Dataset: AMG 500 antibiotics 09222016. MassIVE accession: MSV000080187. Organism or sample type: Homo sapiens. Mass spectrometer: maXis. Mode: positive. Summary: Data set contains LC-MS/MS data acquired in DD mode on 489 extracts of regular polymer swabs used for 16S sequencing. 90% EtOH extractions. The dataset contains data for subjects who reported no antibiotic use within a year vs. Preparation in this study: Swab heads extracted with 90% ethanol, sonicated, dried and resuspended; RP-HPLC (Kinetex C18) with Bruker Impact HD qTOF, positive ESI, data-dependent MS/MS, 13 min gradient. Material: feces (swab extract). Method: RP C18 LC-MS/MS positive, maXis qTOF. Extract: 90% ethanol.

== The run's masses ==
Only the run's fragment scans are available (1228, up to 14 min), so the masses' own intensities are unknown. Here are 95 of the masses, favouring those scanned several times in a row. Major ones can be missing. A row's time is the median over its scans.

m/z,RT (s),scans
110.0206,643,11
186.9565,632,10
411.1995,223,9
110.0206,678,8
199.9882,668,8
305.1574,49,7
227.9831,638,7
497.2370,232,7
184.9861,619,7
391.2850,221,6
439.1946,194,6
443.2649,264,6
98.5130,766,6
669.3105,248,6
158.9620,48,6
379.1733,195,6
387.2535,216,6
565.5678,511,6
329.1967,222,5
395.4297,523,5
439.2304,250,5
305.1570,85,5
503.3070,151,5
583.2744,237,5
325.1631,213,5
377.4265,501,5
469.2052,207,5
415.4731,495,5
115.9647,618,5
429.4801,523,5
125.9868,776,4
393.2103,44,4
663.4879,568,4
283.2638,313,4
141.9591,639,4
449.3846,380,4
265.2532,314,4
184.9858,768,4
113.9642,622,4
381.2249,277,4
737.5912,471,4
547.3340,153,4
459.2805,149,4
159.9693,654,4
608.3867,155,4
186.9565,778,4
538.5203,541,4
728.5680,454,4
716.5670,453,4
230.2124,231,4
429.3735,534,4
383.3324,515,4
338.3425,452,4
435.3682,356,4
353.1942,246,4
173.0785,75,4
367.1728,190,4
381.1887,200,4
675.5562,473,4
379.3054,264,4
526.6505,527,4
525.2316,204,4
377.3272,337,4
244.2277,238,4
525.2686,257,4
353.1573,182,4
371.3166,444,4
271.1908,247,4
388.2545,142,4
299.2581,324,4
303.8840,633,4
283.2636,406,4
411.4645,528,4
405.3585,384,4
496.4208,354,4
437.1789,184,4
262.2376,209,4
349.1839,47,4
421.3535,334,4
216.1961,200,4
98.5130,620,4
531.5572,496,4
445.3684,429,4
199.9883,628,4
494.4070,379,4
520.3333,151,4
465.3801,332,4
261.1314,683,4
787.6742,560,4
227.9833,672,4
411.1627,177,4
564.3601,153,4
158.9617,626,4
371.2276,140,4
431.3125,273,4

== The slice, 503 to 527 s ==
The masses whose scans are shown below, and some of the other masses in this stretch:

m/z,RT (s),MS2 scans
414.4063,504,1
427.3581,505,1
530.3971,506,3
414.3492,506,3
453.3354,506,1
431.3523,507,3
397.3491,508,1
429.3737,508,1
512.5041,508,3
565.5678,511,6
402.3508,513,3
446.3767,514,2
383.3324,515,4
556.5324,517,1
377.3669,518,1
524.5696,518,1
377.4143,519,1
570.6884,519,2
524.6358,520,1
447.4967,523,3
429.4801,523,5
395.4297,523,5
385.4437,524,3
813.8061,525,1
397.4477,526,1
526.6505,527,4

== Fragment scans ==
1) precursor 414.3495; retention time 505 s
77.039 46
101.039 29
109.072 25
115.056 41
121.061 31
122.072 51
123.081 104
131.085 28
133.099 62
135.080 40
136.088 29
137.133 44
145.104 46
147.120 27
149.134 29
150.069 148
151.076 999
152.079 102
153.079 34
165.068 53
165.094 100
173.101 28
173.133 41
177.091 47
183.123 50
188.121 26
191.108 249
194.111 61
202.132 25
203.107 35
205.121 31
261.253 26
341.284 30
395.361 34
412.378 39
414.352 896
Formula candidates: C24H49NO2P+ 0.10.

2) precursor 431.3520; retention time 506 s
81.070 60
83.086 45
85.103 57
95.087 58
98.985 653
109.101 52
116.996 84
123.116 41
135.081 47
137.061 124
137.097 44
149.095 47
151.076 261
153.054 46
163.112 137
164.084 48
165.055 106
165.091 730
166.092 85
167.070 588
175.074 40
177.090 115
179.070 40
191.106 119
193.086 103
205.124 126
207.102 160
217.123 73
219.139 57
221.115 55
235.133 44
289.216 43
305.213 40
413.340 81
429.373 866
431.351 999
Ion formula probably C28H47O3+. A better scan would help confirm this. Estimated probability 0.75.
Peaks: 431.351 precursor | 413.340 C28H45O2+ loss of H2O | 305.213 C19H29O3+ | 289.216 C19H29O2+ | 235.133 C14H19O3+ | 219.139 C14H19O2+ | 217.123 C14H17O2+ | 207.102 C12H15O3+ | 205.124 C13H17O2+ | 193.086 C11H13O3+ | 191.106 C12H15O2+ | 179.070 C10H11O3+ | 167.070 C9H11O3+ | 165.091 C10H13O2+ | 165.055 C9H9O3+ | 163.112 C11H15O+ | 151.076 C9H11O2+ | 137.097 C9H13O+ | 137.061 C8H9O2+ | 135.081 C9H11O+ | 123.116 C9H15+ | 109.101 C8H13+ | 95.087 C7H11+ | 83.086 C6H11+ | 81.070 C6H9+

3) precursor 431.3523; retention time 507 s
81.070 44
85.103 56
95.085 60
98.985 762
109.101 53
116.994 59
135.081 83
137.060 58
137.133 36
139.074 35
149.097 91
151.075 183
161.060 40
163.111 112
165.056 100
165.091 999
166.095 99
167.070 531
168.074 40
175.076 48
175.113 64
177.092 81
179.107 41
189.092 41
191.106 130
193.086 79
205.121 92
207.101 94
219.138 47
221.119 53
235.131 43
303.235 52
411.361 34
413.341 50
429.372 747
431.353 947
Ion formula probably C28H47O3+. A better scan would help confirm this. Estimated probability 0.75.
Peaks: 431.353 precursor | 413.341 C28H45O2+ loss of H2O | 219.138 C14H19O2+ | 207.101 C12H15O3+ | 193.086 C11H13O3+ | 191.106 C12H15O2+ | 189.092 C12H13O2+ | 179.107 C11H15O2+ | 177.092 C11H13O2+ | 175.113 C12H15O+ | 175.076 C11H11O2+ | 167.070 C9H11O3+ | 165.091 C10H13O2+ | 151.075 C9H11O2+ | 149.097 C10H13O+ | 137.060 C8H9O2+ | 135.081 C9H11O+ | 109.101 C8H13+ | 95.085 C7H11+ | 81.070 C6H9+

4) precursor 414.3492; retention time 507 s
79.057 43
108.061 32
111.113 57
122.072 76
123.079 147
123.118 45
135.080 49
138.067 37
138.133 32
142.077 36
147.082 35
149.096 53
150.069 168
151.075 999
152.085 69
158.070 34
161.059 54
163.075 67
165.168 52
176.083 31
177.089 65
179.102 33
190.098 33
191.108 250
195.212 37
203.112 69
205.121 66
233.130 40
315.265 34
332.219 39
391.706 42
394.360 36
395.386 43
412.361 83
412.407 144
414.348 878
Formula candidates: C24H49NO2P+ 0.10.

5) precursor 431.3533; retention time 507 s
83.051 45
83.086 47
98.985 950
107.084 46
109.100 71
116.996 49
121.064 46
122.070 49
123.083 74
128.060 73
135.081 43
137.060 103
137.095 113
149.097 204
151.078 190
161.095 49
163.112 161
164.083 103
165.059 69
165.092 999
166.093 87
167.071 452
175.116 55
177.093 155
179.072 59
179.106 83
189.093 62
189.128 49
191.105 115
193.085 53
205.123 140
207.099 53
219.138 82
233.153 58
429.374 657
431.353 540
Ion formula probably C28H47O3+. A better scan would help confirm this.

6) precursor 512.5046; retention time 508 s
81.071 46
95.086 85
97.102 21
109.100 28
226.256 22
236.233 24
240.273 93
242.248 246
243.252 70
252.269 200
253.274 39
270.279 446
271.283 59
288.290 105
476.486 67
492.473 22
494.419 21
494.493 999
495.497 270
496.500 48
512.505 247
C32H66NO3+; most likely C32H65NO3 as [M+H]+. No structure assigned. Estimated probability 1.00.
Peaks: 512.505 precursor | 494.493 C32H64NO2+ loss of H2O | 476.486 C32H62NO+ loss of 2 H2O | 288.290 C17H38NO2+ | 270.279 C17H36NO+ | 252.269 C17H34N+ | 242.248 C15H32NO+ | 95.086 C7H11+ | 81.071 C6H9+

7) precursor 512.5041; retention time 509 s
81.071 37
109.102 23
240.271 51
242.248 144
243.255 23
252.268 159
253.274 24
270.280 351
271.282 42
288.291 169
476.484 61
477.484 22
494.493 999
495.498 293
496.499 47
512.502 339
C32H66NO3+; most likely C32H65NO3 as [M+H]+. No structure assigned. Estimated probability 1.00. Class: Sphingolipids.
Peaks: 512.502 precursor | 494.493 C32H64NO2+ loss of H2O | 476.484 C32H62NO+ loss of 2 H2O | 288.291 C17H38NO2+ | 270.280 C17H36NO+ | 252.268 C17H34N+ | 242.248 C15H32NO+

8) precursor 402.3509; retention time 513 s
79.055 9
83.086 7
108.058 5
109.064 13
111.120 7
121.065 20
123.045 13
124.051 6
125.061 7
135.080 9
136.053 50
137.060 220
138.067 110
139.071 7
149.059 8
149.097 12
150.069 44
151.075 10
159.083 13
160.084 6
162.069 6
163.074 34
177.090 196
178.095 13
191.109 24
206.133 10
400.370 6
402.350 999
Fragments with one fitting formula: 149.097 C10H13O+, 123.045 C7H7O2+.

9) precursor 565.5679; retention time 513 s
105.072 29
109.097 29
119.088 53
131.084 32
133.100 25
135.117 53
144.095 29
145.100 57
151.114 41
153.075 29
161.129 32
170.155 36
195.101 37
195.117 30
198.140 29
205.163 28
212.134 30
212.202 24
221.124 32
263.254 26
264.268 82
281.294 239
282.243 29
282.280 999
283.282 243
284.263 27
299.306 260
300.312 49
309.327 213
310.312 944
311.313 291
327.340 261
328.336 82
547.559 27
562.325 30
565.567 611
Likely N-[2-(hexadecanoylamino)ethyl]octadecanamide, CCCCCCCCCCCCCCCCCC(=O)NCCNC(=O)CCCCCCCCCCCCCCC or a close isomer (C36H72N2O2, [M+H]+). Estimated probability 0.71.
Peaks: 565.567 precursor | 327.340 C20H43N2O+ | 310.312 C20H40NO+ | 309.327 C20H41N2+ | 299.306 C18H39N2O+ | 282.280 C18H36NO+ | 281.294 C18H37N2+ | 264.268 C18H34N+ | 135.117 C10H15+

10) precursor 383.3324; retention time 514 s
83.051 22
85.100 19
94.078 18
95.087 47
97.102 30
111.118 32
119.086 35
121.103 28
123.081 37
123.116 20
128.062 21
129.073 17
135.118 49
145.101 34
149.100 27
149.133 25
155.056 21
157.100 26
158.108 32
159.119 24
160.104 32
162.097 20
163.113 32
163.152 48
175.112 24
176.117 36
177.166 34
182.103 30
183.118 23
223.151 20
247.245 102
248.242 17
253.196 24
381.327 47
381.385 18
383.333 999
Ion formula probably C27H43O+. A better scan would help confirm this.

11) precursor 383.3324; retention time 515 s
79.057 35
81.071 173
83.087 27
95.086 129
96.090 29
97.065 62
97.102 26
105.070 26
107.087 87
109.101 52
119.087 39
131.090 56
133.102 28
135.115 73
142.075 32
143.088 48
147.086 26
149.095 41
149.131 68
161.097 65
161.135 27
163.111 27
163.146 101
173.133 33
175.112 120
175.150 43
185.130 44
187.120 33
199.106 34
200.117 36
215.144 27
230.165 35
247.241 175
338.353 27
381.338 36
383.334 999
Composition C27H43O+; not identified further. A better scan would help confirm this.

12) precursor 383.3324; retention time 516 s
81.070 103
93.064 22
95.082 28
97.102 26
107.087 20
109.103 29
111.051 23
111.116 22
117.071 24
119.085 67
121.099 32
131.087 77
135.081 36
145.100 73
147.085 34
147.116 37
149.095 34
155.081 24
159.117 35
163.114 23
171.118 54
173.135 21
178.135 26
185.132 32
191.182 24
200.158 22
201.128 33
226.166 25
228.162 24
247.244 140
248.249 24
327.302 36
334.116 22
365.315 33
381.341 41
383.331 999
Ion formula probably C27H43O+.

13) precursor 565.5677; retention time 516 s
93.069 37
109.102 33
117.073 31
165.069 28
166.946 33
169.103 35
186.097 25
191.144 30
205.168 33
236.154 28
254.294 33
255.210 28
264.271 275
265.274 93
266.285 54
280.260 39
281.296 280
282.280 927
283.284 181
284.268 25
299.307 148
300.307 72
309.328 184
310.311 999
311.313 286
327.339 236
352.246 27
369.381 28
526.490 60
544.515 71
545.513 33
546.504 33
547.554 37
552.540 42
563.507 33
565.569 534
C36H73N2O2+; most likely C36H72N2O2 as [M+H]+. No structure assigned. Estimated probability 0.70.
Chance of each structure for C36H72N2O2 [M+H]+: N-[2-(hexadecanoylamino)ethyl]octadecanamide, CCCCCCCCCCCCCCCCCC(=O)NCCNC(=O)CCCCCCCCCCCCCCC 0.21 | N-[4-(hexadecanoylamino)butyl]hexadecanamide, CCCCCCCCCCCCCCCC(=O)NCCCCNC(=O)CCCCCCCCCCCCCCC 0.12 | other 0.67
Peaks: 565.569 precursor | 327.339 C20H43N2O+ | 310.311 C20H40NO+ | 309.328 C20H41N2+ | 299.307 C18H39N2O+ | 282.280 C18H36NO+ | 281.296 C18H37N2+ | 266.285 C18H36N+

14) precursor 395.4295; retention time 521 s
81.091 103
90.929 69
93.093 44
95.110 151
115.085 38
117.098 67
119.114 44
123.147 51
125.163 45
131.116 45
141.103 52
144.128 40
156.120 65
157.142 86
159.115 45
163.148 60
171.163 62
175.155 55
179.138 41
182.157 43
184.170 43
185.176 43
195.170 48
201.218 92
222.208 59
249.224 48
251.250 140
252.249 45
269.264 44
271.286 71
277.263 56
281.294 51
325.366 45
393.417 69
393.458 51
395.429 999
Fragments with one fitting formula: 163.148 C12H19+, 141.103 C7H13N2O+.

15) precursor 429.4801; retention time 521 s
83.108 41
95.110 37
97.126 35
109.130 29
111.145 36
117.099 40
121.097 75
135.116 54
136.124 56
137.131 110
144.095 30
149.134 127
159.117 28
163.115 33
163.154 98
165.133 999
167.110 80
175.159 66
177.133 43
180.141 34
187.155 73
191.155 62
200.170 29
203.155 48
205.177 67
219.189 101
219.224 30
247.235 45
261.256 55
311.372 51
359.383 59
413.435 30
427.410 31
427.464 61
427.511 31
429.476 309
Fragments with one fitting formula: 149.134 C11H17+, 135.116 C10H15+, 121.097 C4H13N2O2+.

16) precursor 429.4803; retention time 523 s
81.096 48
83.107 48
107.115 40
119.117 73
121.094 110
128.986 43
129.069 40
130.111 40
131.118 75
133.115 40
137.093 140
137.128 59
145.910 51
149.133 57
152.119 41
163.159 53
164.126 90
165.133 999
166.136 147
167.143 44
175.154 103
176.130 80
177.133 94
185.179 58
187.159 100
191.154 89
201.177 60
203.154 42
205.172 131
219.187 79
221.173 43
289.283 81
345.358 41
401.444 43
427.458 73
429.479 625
Fragments with one fitting formula: 149.133 C11H17+, 119.117 C5H15N2O+.

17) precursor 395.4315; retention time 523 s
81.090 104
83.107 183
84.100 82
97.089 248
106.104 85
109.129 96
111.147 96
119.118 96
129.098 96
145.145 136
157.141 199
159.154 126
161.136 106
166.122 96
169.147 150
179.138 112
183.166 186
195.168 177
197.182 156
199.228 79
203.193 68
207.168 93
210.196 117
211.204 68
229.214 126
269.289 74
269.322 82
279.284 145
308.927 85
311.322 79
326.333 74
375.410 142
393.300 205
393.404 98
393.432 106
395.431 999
Fragments with one fitting formula: 145.145 C6H17N4+, 119.118 C5H15N2O+.

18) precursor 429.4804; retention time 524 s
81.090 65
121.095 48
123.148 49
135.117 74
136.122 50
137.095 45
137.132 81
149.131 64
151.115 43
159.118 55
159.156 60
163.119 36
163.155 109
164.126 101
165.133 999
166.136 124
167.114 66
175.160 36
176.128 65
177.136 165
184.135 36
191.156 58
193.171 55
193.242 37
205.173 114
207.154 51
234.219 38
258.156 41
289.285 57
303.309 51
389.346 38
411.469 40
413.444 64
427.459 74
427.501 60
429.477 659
Fragments with one fitting formula: 159.118 C12H15+, 135.117 C10H15+.

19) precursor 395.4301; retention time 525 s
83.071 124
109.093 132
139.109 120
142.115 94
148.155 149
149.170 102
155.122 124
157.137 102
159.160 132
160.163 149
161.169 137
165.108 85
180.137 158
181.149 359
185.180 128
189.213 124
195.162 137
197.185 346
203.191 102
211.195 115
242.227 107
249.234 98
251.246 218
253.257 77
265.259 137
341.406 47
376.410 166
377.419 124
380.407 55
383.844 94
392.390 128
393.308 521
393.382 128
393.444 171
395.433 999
Precursor loses H2O to 377.419. Fragments with one fitting formula: 159.160 C7H19N4+, 148.155 C5H18N5+.

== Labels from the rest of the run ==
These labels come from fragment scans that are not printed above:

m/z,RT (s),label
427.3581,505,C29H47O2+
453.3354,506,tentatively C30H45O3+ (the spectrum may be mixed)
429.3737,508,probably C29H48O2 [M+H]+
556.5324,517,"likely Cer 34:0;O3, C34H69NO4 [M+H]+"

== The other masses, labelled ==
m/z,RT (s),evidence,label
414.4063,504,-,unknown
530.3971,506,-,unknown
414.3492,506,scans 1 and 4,unknown
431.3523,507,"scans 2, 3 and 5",tentatively C28H47O3+
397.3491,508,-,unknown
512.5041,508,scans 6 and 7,probably C32H65NO3 [M+H]+
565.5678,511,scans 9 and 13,"likely N-[2-(hexadecanoylamino)ethyl]octadecanamide or an isomer, C36H72N2O2 [M+H]+, usually a lab contaminant"
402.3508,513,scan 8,unknown
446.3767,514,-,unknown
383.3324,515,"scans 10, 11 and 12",tentatively C27H43O+
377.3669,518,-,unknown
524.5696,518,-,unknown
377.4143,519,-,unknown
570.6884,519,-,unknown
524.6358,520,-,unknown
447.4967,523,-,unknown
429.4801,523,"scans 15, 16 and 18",unknown
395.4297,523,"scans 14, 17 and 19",unknown
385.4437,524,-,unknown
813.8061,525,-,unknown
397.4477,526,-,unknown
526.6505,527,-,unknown